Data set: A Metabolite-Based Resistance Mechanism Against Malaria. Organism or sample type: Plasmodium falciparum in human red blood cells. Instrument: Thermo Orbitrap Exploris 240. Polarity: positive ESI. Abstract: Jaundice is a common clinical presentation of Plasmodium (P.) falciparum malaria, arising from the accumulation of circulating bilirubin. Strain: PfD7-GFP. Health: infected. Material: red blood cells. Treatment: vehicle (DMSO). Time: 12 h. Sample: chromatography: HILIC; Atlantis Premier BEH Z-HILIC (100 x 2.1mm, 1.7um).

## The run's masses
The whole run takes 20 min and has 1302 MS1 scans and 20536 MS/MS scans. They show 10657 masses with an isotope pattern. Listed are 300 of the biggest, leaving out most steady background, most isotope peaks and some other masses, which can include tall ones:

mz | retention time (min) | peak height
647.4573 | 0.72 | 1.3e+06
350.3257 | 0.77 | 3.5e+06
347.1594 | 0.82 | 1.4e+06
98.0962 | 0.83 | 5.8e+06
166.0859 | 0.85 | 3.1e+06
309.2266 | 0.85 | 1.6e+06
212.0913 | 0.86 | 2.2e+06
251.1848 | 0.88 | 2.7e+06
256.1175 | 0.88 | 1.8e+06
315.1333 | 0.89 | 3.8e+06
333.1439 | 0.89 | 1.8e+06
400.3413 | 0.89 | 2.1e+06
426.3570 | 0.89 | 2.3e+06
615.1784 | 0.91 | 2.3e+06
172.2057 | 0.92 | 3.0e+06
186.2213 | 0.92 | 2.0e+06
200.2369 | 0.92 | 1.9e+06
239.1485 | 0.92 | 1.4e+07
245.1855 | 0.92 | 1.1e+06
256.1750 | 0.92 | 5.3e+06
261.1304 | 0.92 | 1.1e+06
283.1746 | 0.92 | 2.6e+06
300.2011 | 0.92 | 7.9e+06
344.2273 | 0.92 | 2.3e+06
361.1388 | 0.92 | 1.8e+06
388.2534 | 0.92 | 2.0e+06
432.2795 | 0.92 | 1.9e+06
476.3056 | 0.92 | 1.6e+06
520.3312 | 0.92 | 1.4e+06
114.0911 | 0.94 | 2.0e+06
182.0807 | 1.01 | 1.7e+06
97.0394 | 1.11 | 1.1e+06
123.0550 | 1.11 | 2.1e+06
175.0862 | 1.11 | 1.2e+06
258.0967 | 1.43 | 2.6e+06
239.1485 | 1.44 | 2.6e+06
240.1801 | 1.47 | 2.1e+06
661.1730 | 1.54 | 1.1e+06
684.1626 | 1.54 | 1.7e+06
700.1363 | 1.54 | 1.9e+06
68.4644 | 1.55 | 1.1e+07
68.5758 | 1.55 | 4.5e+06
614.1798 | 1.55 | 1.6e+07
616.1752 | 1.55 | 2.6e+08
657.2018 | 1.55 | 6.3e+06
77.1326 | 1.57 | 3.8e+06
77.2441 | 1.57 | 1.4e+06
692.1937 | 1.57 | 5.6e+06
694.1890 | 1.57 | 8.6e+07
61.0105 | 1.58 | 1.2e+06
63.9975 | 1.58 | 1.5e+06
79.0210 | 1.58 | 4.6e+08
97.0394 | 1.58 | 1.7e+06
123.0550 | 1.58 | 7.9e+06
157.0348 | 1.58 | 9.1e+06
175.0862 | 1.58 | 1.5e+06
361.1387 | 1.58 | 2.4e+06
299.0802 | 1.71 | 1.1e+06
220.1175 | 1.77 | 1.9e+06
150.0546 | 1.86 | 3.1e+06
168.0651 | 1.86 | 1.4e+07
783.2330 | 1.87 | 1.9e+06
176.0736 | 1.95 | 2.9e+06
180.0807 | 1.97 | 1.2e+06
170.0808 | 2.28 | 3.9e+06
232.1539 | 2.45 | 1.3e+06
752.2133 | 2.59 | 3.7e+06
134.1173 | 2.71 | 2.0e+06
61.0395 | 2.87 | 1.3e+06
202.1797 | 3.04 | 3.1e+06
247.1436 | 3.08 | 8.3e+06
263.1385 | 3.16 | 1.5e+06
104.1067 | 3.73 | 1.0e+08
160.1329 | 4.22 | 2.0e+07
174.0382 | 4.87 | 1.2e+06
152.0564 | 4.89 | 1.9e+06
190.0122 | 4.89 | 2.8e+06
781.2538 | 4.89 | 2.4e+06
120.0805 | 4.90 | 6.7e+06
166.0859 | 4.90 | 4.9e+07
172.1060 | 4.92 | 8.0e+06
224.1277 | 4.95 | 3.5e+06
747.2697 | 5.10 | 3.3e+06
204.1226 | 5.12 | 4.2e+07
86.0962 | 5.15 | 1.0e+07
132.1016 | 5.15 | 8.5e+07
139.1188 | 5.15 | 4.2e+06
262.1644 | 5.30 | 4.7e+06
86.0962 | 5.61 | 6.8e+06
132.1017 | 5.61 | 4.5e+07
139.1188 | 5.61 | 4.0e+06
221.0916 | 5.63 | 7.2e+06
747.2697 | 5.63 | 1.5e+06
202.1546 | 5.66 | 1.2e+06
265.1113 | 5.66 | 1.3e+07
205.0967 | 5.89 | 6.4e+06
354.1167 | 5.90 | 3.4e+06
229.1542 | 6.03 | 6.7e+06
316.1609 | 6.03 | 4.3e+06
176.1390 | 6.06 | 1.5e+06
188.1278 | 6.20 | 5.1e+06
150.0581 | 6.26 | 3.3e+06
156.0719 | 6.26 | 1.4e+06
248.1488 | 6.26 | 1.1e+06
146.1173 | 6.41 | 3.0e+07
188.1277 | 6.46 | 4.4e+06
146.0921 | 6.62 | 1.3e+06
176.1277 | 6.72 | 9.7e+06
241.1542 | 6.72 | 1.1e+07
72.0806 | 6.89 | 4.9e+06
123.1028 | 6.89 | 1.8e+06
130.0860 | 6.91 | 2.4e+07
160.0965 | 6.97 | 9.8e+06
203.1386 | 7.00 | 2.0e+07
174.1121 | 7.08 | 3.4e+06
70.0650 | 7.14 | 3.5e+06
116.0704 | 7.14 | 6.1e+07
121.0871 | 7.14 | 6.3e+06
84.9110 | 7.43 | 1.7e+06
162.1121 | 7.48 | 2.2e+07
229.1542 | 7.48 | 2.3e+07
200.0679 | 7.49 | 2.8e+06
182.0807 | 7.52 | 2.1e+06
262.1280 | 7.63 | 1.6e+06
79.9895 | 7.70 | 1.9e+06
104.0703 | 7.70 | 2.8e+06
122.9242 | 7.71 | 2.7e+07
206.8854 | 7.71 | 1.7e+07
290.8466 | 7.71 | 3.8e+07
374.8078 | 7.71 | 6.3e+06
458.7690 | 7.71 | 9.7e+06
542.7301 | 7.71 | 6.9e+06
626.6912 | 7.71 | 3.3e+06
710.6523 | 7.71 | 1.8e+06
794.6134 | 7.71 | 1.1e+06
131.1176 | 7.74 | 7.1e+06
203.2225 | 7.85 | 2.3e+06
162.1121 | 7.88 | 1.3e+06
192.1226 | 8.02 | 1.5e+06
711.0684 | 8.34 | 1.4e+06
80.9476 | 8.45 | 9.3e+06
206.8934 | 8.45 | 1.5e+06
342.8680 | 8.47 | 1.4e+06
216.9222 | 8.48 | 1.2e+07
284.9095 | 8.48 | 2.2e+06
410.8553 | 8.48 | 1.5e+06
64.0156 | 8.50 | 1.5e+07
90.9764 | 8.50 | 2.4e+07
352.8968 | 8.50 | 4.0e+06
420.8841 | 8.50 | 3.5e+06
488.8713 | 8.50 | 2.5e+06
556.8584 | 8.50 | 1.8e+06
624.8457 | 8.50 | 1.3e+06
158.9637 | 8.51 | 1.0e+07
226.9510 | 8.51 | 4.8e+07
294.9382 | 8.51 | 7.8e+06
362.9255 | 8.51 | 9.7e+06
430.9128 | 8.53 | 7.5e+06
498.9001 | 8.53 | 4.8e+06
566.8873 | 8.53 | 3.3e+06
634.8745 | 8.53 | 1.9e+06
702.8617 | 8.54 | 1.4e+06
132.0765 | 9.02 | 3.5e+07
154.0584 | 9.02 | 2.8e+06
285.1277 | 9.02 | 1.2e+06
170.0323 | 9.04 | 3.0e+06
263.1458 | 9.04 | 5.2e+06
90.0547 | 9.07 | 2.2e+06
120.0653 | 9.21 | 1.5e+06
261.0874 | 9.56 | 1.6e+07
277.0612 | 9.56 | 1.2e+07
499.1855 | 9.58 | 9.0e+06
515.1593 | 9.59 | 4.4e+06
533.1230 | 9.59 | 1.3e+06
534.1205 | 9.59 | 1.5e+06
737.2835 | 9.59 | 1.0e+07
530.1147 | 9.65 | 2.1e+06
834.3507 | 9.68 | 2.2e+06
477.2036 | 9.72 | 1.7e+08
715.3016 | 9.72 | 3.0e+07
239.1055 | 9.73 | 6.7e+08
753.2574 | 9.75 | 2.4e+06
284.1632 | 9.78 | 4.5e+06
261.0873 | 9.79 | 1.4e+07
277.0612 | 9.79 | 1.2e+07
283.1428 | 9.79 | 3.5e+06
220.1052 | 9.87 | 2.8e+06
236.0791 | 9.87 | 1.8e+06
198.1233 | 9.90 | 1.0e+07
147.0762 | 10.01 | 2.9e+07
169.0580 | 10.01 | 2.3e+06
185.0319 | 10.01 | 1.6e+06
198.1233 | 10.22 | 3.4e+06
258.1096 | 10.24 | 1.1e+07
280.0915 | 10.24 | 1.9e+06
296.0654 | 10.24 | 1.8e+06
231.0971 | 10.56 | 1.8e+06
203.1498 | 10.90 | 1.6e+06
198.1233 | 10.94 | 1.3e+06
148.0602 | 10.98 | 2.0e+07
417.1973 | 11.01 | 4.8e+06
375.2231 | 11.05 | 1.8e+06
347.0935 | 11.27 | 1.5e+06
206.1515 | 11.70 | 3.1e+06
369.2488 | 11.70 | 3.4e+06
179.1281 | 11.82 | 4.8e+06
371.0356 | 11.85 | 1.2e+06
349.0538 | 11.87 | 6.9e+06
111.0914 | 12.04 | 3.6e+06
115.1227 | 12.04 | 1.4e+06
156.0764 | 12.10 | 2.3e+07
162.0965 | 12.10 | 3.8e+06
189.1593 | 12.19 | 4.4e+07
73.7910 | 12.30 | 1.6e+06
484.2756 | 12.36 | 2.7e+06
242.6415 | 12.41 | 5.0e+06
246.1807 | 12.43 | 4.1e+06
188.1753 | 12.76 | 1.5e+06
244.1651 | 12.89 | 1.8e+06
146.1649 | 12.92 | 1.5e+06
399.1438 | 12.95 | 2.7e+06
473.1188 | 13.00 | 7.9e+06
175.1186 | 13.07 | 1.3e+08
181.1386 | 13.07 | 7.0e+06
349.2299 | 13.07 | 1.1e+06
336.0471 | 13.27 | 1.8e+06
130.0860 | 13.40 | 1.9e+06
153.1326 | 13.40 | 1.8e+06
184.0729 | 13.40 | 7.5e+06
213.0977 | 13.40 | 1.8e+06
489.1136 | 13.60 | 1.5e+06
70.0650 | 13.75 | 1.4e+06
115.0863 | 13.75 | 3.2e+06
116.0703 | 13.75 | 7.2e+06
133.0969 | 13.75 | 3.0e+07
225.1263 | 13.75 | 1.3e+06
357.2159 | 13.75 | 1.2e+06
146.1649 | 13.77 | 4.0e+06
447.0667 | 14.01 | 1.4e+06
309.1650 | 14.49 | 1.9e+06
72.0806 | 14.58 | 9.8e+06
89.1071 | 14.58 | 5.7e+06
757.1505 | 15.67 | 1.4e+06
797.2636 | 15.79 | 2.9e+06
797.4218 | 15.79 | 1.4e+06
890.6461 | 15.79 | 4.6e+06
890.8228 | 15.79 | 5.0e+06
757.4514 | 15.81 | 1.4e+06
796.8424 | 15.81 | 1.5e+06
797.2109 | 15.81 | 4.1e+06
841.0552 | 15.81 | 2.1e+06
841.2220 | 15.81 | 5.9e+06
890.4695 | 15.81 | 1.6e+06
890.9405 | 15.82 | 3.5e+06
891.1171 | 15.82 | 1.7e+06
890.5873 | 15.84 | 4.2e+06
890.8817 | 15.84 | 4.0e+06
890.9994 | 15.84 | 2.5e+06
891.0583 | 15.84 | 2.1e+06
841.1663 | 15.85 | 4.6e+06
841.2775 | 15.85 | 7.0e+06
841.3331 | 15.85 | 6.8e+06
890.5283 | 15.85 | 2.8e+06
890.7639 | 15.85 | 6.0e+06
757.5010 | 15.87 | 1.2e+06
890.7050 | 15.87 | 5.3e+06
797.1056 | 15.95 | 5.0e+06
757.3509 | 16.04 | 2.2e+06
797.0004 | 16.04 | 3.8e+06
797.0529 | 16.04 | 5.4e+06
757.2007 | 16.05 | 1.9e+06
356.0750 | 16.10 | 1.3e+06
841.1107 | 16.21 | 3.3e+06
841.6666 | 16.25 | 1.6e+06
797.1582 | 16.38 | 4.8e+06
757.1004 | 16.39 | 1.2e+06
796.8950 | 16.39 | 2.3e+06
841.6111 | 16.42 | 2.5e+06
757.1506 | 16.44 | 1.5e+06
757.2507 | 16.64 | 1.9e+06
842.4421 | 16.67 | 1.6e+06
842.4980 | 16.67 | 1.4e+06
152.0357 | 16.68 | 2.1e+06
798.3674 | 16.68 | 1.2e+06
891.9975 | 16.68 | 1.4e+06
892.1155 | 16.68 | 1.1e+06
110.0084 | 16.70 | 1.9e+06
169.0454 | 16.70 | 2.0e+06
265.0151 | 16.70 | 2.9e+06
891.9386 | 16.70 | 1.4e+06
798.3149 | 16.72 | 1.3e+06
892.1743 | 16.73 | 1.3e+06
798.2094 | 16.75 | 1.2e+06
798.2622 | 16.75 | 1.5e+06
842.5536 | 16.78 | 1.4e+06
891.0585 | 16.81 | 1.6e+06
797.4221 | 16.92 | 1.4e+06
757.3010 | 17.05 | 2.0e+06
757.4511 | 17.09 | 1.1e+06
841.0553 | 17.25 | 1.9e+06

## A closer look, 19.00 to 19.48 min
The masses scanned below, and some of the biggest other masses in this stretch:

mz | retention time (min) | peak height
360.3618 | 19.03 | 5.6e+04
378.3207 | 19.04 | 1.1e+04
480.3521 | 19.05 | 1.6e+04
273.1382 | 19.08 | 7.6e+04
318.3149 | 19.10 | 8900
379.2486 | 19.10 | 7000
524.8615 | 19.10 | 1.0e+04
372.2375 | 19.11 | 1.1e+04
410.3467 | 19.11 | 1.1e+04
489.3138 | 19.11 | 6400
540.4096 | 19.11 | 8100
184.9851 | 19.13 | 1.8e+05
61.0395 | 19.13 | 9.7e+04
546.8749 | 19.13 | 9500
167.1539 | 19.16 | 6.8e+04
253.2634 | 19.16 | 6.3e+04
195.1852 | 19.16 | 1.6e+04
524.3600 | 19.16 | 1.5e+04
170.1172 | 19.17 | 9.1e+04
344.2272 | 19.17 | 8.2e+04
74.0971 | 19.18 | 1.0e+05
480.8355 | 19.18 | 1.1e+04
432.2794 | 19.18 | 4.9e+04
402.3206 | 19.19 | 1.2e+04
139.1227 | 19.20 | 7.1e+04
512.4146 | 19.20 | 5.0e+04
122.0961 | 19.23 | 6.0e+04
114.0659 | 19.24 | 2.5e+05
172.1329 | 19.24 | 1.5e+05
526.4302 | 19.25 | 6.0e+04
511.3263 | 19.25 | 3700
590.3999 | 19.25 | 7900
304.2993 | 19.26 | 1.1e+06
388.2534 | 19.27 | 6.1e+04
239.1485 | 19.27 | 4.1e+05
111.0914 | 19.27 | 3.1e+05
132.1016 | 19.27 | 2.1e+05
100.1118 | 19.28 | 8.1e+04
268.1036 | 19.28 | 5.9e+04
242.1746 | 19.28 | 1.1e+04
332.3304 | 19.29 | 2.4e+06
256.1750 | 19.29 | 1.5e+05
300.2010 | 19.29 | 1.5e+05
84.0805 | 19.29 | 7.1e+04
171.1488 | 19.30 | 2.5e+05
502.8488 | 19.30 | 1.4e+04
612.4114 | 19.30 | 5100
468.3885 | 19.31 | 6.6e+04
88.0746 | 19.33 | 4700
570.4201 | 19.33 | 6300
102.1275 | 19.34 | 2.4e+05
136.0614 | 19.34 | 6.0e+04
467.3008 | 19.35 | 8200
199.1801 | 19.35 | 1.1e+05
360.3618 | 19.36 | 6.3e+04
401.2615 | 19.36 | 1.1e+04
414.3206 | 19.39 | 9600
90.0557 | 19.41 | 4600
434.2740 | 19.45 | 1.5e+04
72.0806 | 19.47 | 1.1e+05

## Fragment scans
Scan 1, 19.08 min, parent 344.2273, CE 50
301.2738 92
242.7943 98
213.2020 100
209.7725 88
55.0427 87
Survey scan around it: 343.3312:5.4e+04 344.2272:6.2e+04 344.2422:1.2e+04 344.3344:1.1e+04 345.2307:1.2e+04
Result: Tentative composition C14H34NO8+. A better scan would help confirm this. Much of the strong signal is not assigned to this ion.

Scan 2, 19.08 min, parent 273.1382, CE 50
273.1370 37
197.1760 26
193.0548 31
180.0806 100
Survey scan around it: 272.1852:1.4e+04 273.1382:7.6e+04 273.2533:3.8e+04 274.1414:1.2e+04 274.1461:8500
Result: The ion is C19H17N2+. A better scan would help confirm this. (p = 0.94).
Assigned peaks:
180.0806 C13H10N+ loss of C6H7N
273.1370 C19H17N2+ precursor
Chance of each structure for C19H16N2 [M+H]+:
N,N'-diphenylbenzenecarboximidamide, c1ccc(N=C(Nc2ccccc2)c2ccccc2)cc1 0.22
N-(benzhydrylideneamino)aniline, c1ccc(NN=C(c2ccccc2)c2ccccc2)cc1 0.06
not listed 0.72

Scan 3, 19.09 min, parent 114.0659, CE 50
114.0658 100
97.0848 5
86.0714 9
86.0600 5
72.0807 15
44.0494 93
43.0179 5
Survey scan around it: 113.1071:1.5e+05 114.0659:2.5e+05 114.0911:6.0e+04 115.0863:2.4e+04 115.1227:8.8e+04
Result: Likely Creatinine, CN1CC(=O)NC1=N (C4H7N3O, [M+H]+). (p = 0.87).
Assigned peaks:
43.0179 C2H3O+ loss of C2H5N3
44.0494 C2H6N+ loss of C2H2N2O
86.0714 C3H8N3+ loss of CO
114.0658 C4H8N3O+ precursor
Chance of each structure for C4H7N3O [M+H]+:
Creatinine, CN1CC(=O)NC1=N 0.87
not listed 0.13

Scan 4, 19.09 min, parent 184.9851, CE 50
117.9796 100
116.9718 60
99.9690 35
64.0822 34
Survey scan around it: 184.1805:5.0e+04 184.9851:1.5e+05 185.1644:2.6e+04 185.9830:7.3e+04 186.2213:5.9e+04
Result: Likely inorganic or metal-containing ion. (p = 0.65)

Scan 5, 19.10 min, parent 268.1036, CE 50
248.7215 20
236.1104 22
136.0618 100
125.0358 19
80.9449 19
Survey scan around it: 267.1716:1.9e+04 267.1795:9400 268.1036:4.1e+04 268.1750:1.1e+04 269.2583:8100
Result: Tentative composition C10H14N5O4+. (p = 0.77).
Assigned peaks:
136.0618 C5H6N5+ loss of C5H8O4
Chance of each structure for C10H13N5O4 [M+H]+:
2-(hydroxymethyl)-5-(2-imino-1H-purin-9-yl)oxolane-3,4-diol, N=c1nc2c(c[nH]1)ncn2C1OC(CO)C(O)C1O 0.17
2-(6-aminopurin-9-yl)oxane-3,4,5-triol, Nc1ncnc2c1ncn2C1OCC(O)C(O)C1O 0.03
Nc1nncc2c1ncn2C1OC(CO)C(O)C1O 0.03
Adenosine, Nc1ncnc2c1ncn2C1OC(CO)C(O)C1O 0.03
not listed 0.74

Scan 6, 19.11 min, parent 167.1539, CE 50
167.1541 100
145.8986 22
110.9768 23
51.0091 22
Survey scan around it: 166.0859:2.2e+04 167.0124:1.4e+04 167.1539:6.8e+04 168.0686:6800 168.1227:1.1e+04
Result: Tentative composition C10H19N2+.

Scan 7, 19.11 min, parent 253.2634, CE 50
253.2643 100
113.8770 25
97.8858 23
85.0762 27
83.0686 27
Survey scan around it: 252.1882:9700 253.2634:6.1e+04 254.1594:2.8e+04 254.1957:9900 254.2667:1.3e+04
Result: Tentative composition C16H33N2+. A better scan would help confirm this.

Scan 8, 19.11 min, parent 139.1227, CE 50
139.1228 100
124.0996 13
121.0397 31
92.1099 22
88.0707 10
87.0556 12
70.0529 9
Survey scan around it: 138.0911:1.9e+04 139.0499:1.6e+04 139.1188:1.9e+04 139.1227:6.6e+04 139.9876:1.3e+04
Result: Tentative composition C8H15N2+.

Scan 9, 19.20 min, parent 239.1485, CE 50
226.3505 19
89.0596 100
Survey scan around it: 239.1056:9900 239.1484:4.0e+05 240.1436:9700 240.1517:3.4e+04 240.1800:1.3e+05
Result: [M+H]+ of C10H22O6; best candidate, uncertain: pentaethylene glycol, OCCOCCOCCOCCOCCO. A better scan would help confirm this. (p = 0.55).
Assigned peaks:
89.0596 C4H9O2+ loss of C6H14O4
Chance of each structure for C10H22O6 [M+H]+:
pentaethylene glycol, OCCOCCOCCOCCOCCO 0.55
not listed 0.45

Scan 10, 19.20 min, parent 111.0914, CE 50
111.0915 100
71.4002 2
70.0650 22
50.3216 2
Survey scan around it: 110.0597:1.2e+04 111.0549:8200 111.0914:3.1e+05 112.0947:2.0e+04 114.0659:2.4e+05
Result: The ion is C6H11N2+. A better scan would help confirm this. (p = 0.98).
Assigned peaks:
70.0650 C4H8N+ loss of C2H3N
111.0915 C6H11N2+ precursor

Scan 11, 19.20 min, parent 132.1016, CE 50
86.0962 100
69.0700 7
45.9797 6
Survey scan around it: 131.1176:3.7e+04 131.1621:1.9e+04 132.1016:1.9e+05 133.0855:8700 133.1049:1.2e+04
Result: Likely formula C6H13NO2 ([M+H]+, ion C6H14NO2+). (p = 0.83).
Assigned peaks:
69.0700 C5H9+ loss of CH5NO2
86.0962 C5H12N+ loss of CH2O2
Chance of each structure for C6H13NO2 [M+H]+:
Leucine, CC(C)CC(N)C(=O)O 0.37
Isoleucine, CCC(C)C(N)C(=O)O 0.07
not listed 0.56

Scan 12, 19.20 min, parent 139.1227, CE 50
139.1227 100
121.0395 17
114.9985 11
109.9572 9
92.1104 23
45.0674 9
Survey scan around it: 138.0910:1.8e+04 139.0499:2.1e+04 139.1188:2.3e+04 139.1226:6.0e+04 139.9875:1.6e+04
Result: Tentative composition C8H15N2+.

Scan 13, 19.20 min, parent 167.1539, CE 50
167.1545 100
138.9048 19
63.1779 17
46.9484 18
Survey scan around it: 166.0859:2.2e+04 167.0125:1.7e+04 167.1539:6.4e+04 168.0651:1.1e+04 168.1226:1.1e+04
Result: Tentative composition C10H19N2+. This ion alone may not settle the call.

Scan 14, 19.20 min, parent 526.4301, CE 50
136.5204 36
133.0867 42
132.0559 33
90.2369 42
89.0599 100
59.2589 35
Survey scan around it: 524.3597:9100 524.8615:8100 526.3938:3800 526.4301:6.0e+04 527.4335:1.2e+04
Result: Likely formula C27H56O8 ([M+NH4]+, ion C27H60NO8+). (p = 0.71).
Assigned peaks:
132.0559 C9H8O+•
Chance of each structure for C27H56O8 [M+NH4]+:
CCCCCCCCCCCCCOCCOCCOCCOCCOCCOCCOCCO 0.09
CCCCCCCOCCOCCOCCOCCOCCOCCOCCOCCCCCC 0.03
not listed 0.88

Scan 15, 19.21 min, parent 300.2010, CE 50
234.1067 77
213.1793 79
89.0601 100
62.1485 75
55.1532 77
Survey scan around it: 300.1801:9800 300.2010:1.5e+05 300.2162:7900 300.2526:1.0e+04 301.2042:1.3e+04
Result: Tentative composition C12H30NO7+. This ion alone may not settle the call. Much of the strong signal is not assigned to this ion.

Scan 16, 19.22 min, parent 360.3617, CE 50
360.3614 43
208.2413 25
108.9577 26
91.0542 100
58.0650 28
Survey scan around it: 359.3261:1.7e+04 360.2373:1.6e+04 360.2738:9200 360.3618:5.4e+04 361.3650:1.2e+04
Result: Tentatively Cetalkonium, CCCCCCCCCCCCCCCC[N+](C)(C)Cc1ccccc1 or a related isomer (C25H46N, [M]+). (p = 0.58). Class: Benzene and substituted derivatives.
Assigned peaks:
58.0650 C3H8N+
91.0542 C7H7+
360.3614 C25H46N+ precursor

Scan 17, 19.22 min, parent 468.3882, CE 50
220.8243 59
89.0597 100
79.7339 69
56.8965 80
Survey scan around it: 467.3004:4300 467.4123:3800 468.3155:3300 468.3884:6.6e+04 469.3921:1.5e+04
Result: Tentative composition C24H54NO7+. A better scan would help confirm this. Much of the strong signal is not assigned to this ion.

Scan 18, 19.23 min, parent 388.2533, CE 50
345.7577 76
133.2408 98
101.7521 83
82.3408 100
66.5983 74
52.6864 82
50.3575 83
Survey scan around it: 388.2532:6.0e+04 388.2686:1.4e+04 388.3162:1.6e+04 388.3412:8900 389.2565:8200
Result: Tentative composition C16H38NO9+. A better scan would help confirm this. Much of the strong signal is not assigned to this ion.

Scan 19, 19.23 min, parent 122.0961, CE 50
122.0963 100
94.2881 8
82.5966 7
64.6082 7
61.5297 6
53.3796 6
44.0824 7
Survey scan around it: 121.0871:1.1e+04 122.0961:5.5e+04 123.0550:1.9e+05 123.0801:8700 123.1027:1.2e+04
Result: The ion is C8H12N+. A better scan would help confirm this.

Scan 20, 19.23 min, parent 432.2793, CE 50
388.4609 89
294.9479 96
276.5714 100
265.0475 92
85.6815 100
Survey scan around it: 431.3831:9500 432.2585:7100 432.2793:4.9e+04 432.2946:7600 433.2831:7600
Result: Tentative composition C18H42NO10+. A better scan would help confirm this. Much of the strong signal is not assigned to this ion.

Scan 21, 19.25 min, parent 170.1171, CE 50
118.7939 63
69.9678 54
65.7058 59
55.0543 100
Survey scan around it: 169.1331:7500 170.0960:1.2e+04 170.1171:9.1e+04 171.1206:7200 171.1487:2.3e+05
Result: The ion is C9H16NO2+. Much of the strong signal is not assigned to this ion.

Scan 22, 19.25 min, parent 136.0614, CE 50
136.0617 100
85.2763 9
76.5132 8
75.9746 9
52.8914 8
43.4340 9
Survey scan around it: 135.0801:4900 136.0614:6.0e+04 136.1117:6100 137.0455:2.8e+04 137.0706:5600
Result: Tentative composition C5H6N5+. A better scan would help confirm this.

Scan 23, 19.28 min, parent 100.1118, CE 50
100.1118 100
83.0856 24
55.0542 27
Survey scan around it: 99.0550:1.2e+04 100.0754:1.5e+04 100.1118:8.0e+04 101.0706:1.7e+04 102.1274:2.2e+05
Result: The ion is C6H14N+. (p = 1.00).
Assigned peaks:
55.0542 C4H7+ loss of C2H7N
83.0856 C6H11+ loss of NH3
100.1118 C6H14N+ precursor

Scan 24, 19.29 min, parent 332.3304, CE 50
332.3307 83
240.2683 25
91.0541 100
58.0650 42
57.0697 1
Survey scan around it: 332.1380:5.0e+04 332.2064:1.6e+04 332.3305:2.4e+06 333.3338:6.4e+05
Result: Benzyl-dimethyl-tetradecylammonium, CCCCCCCCCCCCCC[N+](C)(C)Cc1ccccc1 or a close isomer (C23H42N, [M]+). (p = 0.97).
Assigned peaks:
58.0650 C3H8N+
91.0541 C7H7+
240.2683 C16H34N+ loss of C7H8
332.3307 C23H42N+ precursor

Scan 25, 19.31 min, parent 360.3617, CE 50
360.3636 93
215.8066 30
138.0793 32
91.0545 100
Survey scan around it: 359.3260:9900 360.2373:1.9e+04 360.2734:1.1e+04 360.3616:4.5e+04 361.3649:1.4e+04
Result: The ion is C25H46N+. (p = 0.99).
Assigned peaks:
91.0545 C7H7+
360.3636 C25H46N+ precursor

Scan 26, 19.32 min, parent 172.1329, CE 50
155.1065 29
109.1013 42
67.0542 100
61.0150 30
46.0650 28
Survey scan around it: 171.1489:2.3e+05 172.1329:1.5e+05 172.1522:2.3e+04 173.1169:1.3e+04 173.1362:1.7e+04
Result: Likely formula C9H17NO2 ([M+H]+, ion C9H18NO2+). (p = 0.72).
Assigned peaks:
46.0650 C2H8N+ loss of C7H10O2
67.0542 C5H7+ loss of C4H11NO2
109.1013 C8H13+ loss of CH5NO2
155.1065 C9H15O2+ loss of NH3
Chance of each structure for C9H17NO2 [M+H]+:
1-Amino-4-ethylcyclohexanecarboxylic acid, CCC1CCC(N)(C(=O)O)CC1 0.15
not listed 0.85

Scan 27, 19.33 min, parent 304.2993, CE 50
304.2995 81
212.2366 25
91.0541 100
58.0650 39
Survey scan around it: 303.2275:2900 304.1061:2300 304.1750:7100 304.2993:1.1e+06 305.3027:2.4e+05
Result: Benzododecinium, CCCCCCCCCCCC[N+](C)(C)Cc1ccccc1 or a close isomer (C21H38N, [M]+). (p = 0.97). Class: Benzene and substituted derivatives.
Assigned peaks:
58.0650 C3H8N+
91.0541 C7H7+
212.2366 C14H30N+ loss of C7H8
304.2995 C21H38N+ precursor

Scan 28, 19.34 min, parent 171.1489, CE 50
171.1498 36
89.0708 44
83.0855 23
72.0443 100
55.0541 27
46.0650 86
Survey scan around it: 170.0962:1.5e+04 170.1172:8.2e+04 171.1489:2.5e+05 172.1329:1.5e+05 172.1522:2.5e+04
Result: C9H18N2O, seen as [M+H]+; assigned to 3-Cyclohexyl-1,1-dimethylurea, CN(C)C(=O)NC1CCCCC1. (p = 0.92).
Assigned peaks:
46.0650 C2H8N+ loss of C7H11NO
55.0541 C4H7+ loss of C5H12N2O
72.0443 C3H6NO+ loss of C6H13N
83.0855 C6H11+ loss of C3H8N2O
89.0708 C3H9N2O+ loss of C6H10
171.1498 C9H19N2O+ precursor
Chance of each structure for C9H18N2O [M+H]+:
3-Cyclohexyl-1,1-dimethylurea, CN(C)C(=O)NC1CCCCC1 0.92
not listed 0.08

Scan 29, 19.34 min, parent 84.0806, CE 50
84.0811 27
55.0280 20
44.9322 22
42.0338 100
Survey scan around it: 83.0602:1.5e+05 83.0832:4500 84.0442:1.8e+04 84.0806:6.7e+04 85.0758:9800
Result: The ion is C5H10N+. Possibly formed in the source. (p = 1.00).
Assigned peaks:
42.0338 C2H4N+ loss of C3H6
84.0811 C5H10N+ precursor

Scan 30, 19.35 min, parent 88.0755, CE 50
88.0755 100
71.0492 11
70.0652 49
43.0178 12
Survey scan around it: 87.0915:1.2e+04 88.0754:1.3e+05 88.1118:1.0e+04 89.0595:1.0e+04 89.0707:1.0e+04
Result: Likely formula C4H9NO ([M+H]+, ion C4H10NO+). (p = 0.95).
Assigned peaks:
43.0178 C2H3O+ loss of C2H7N
70.0652 C4H8N+ loss of H2O
71.0492 C4H7O+ loss of NH3
88.0755 C4H10NO+ precursor
Chance of each structure for C4H9NO [M+H]+:
3-aminobutan-2-one, CC(=O)C(C)N 0.23
4-iminobutan-2-ol, CC(O)CC=N 0.03
not listed 0.74

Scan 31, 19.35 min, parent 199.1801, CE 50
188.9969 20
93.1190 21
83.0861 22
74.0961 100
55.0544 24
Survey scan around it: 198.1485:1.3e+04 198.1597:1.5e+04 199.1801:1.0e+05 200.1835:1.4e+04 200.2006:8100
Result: Likely formula C11H22N2O ([M+H]+, ion C11H23N2O+). (p = 0.90).
Assigned peaks:
55.0544 C4H7+ loss of C7H16N2O
74.0961 C4H12N+ loss of C7H11NO
83.0861 C6H11+ loss of C5H12N2O

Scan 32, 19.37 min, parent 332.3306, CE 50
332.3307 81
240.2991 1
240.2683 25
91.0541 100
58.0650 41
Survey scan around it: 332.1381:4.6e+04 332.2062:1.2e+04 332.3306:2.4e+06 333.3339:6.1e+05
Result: Benzyl-dimethyl-tetradecylammonium, CCCCCCCCCCCCCC[N+](C)(C)Cc1ccccc1 or a close isomer (C23H42N, [M]+). (p = 0.97).
Assigned peaks:
58.0650 C3H8N+
91.0541 C7H7+
240.2683 C16H34N+ loss of C7H8
332.3307 C23H42N+ precursor

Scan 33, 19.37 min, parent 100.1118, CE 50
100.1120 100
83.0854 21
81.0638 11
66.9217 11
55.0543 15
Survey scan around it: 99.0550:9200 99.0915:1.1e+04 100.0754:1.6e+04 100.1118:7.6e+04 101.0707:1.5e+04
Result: The ion is C6H14N+. (p = 1.00).
Assigned peaks:
55.0543 C4H7+ loss of C2H7N
83.0854 C6H11+ loss of NH3
100.1120 C6H14N+ precursor

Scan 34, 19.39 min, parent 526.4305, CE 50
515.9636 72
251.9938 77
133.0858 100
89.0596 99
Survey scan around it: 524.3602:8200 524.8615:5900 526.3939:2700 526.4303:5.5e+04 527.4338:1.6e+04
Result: Tentative composition C27H60NO8+. A better scan would help confirm this. (p = 0.70)

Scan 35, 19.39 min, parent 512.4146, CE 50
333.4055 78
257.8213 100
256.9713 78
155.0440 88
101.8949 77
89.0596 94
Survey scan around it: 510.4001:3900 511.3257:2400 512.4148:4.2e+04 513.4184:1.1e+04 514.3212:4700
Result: Tentative composition C26H58NO8+. A better scan would help confirm this. Much of the strong signal is not assigned to this ion.

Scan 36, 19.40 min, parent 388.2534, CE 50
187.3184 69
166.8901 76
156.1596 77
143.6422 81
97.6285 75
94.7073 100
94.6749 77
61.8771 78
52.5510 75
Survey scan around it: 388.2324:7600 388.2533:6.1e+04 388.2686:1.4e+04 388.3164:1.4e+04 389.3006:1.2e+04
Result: Tentative composition C16H38NO9+. A better scan would help confirm this. Much of the strong signal is not assigned to this ion.

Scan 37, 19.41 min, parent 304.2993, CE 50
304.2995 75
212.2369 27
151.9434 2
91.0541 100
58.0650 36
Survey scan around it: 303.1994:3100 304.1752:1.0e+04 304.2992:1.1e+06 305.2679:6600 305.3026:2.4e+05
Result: Benzododecinium, CCCCCCCCCCCC[N+](C)(C)Cc1ccccc1 or a close isomer (C21H38N, [M]+). (p = 0.97).
Assigned peaks:
58.0650 C3H8N+
91.0541 C7H7+
212.2369 C14H30N+ loss of C7H8
304.2995 C21H38N+ precursor

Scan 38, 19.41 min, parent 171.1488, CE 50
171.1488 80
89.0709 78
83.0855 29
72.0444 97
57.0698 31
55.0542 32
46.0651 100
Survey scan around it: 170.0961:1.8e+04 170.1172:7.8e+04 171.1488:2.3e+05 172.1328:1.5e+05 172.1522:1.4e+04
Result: C9H18N2O, seen as [M+H]+; assigned to 3-Cyclohexyl-1,1-dimethylurea, CN(C)C(=O)NC1CCCCC1. (p = 0.92).
Assigned peaks:
46.0651 C2H8N+ loss of C7H11NO
55.0542 C4H7+ loss of C5H12N2O
57.0698 C4H9+ loss of C5H10N2O
72.0444 C3H6NO+ loss of C6H13N
83.0855 C6H11+ loss of C3H8N2O
89.0709 C3H9N2O+ loss of C6H10
171.1488 C9H19N2O+ precursor
Chance of each structure for C9H18N2O [M+H]+:
3-Cyclohexyl-1,1-dimethylurea, CN(C)C(=O)NC1CCCCC1 0.92
not listed 0.08

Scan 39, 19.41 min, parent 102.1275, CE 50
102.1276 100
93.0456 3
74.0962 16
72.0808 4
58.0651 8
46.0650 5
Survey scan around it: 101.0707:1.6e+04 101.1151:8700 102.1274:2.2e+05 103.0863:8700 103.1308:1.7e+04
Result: The ion is C6H16N+. (p = 1.00).
Assigned peaks:
46.0650 C2H8N+ loss of C4H8
58.0651 C3H8N+ loss of C3H8
72.0808 C4H10N+ loss of C2H6
74.0962 C4H12N+ loss of C2H4
102.1276 C6H16N+ precursor

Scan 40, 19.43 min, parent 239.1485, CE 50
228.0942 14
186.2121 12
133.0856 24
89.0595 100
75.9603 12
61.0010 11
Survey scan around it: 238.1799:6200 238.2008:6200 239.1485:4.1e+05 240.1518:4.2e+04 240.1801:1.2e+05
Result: [M+H]+ of C10H22O6; best candidate, uncertain: pentaethylene glycol, OCCOCCOCCOCCOCCO. (p = 0.57).
Assigned peaks:
89.0595 C4H9O2+ loss of C6H14O4
133.0856 C6H13O3+ loss of C4H10O3
Chance of each structure for C10H22O6 [M+H]+:
pentaethylene glycol, OCCOCCOCCOCCOCCO 0.57
not listed 0.43

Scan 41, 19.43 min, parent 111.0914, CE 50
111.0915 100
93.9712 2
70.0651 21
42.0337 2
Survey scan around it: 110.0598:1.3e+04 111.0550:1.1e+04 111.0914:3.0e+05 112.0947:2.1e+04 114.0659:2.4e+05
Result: The ion is C6H11N2+. (p = 0.99).
Assigned peaks:
42.0337 C2H4N+ loss of C4H7N
70.0651 C4H8N+ loss of C2H3N
111.0915 C6H11N2+ precursor

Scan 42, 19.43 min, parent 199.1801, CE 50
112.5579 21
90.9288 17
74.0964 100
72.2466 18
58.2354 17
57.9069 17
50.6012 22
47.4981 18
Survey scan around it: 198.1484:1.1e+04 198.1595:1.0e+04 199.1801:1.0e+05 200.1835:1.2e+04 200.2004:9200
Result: The ion is C11H23N2O+. Much of the strong signal is not assigned to this ion.

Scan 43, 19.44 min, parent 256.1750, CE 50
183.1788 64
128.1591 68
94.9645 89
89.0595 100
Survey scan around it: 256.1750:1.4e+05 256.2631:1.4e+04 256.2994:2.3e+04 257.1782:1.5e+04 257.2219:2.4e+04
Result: The ion is C10H26NO6+. This ion alone may not settle the call.

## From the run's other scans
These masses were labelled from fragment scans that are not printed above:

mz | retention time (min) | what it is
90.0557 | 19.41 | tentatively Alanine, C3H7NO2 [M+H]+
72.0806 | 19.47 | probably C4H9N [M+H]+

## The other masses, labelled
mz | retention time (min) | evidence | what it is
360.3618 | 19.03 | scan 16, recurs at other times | tentatively Cetalkonium or an isomer, C25H46N [M]+, usually a lab contaminant (perhaps background, or a peak's tail)
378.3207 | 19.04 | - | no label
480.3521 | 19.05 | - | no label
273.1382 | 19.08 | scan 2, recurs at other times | probably C19H17N2+ (perhaps background, or a peak's tail)
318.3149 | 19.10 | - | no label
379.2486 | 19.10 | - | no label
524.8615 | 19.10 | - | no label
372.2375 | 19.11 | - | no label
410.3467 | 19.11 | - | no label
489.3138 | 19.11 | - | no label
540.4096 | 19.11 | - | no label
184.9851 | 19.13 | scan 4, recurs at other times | probably an inorganic or metal-containing ion (perhaps background, or a peak's tail)
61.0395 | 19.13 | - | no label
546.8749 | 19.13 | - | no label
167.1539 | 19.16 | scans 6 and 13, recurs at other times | tentatively C10H19N2+ (perhaps background, or a peak's tail)
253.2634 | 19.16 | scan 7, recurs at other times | tentatively C16H33N2+ (perhaps background, or a peak's tail)
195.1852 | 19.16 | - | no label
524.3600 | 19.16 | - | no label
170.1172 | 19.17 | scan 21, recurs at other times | probably C9H16NO2+ (the spectrum may be mixed) (perhaps background, or a peak's tail)
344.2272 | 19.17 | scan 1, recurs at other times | tentatively C14H34NO8+ (the spectrum may be mixed) (perhaps background, or a peak's tail)
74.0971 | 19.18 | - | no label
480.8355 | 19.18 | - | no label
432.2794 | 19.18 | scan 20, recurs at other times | tentatively C18H42NO10+ (the spectrum may be mixed) (perhaps background, or a peak's tail)
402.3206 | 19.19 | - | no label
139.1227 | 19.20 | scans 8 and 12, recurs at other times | tentatively C8H15N2+ (perhaps background, or a peak's tail)
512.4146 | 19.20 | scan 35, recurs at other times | tentatively C26H58NO8+ (the spectrum may be mixed) (perhaps background, or a peak's tail)
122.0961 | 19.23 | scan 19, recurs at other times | probably C8H12N+ (perhaps background, or a peak's tail)
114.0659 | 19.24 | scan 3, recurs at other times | likely Creatinine, C4H7N3O [M+H]+ (perhaps background, or a peak's tail)
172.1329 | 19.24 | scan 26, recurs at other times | probably C9H17NO2 [M+H]+ (perhaps background, or a peak's tail)
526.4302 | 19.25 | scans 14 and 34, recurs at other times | probably C27H56O8 [M+NH4]+ (perhaps background, or a peak's tail)
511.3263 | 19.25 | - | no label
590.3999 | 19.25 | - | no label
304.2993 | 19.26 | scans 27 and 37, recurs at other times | Benzododecinium or an isomer, C21H38N [M]+, usually a lab contaminant (perhaps background, or a peak's tail)
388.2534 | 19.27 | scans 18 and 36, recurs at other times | tentatively C16H38NO9+ (the spectrum may be mixed) (perhaps background, or a peak's tail)
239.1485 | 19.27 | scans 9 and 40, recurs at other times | tentatively pentaethylene glycol, C10H22O6 [M+H]+, usually a lab contaminant (perhaps background, or a peak's tail)
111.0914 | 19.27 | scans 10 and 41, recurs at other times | probably C6H11N2+ (perhaps background, or a peak's tail)
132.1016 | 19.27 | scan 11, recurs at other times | probably C6H13NO2 [M+H]+ (perhaps background, or a peak's tail)
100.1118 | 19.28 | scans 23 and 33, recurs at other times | C6H14N+ (perhaps background, or a peak's tail)
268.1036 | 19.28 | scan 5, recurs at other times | tentatively C10H14N5O4+ (perhaps background, or a peak's tail)
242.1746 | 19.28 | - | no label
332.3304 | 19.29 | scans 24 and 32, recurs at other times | Benzyl-dimethyl-tetradecylammonium or an isomer, C23H42N [M]+, usually a lab contaminant (perhaps background, or a peak's tail)
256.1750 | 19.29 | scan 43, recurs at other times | probably C10H26NO6+ (perhaps background, or a peak's tail)
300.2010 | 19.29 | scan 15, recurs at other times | tentatively C12H30NO7+ (the spectrum may be mixed) (perhaps background, or a peak's tail)
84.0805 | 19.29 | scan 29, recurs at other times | C5H10N+ (perhaps background, or a peak's tail)
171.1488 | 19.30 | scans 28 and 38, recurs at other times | 3-Cyclohexyl-1,1-dimethylurea, C9H18N2O [M+H]+ (perhaps background, or a peak's tail)
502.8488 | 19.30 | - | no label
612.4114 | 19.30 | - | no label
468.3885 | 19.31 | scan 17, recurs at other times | tentatively C24H54NO7+ (the spectrum may be mixed) (perhaps background, or a peak's tail)
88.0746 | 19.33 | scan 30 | probably C4H9NO [M+H]+
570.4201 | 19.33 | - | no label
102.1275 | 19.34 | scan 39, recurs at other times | C6H16N+ (perhaps background, or a peak's tail)
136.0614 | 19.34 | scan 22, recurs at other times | tentatively C5H6N5+ (perhaps background, or a peak's tail)
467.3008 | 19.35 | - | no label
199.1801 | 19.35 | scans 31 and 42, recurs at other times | probably C11H22N2O [M+H]+ (perhaps background, or a peak's tail)
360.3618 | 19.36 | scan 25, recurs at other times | C25H46N+ (perhaps background, or a peak's tail)
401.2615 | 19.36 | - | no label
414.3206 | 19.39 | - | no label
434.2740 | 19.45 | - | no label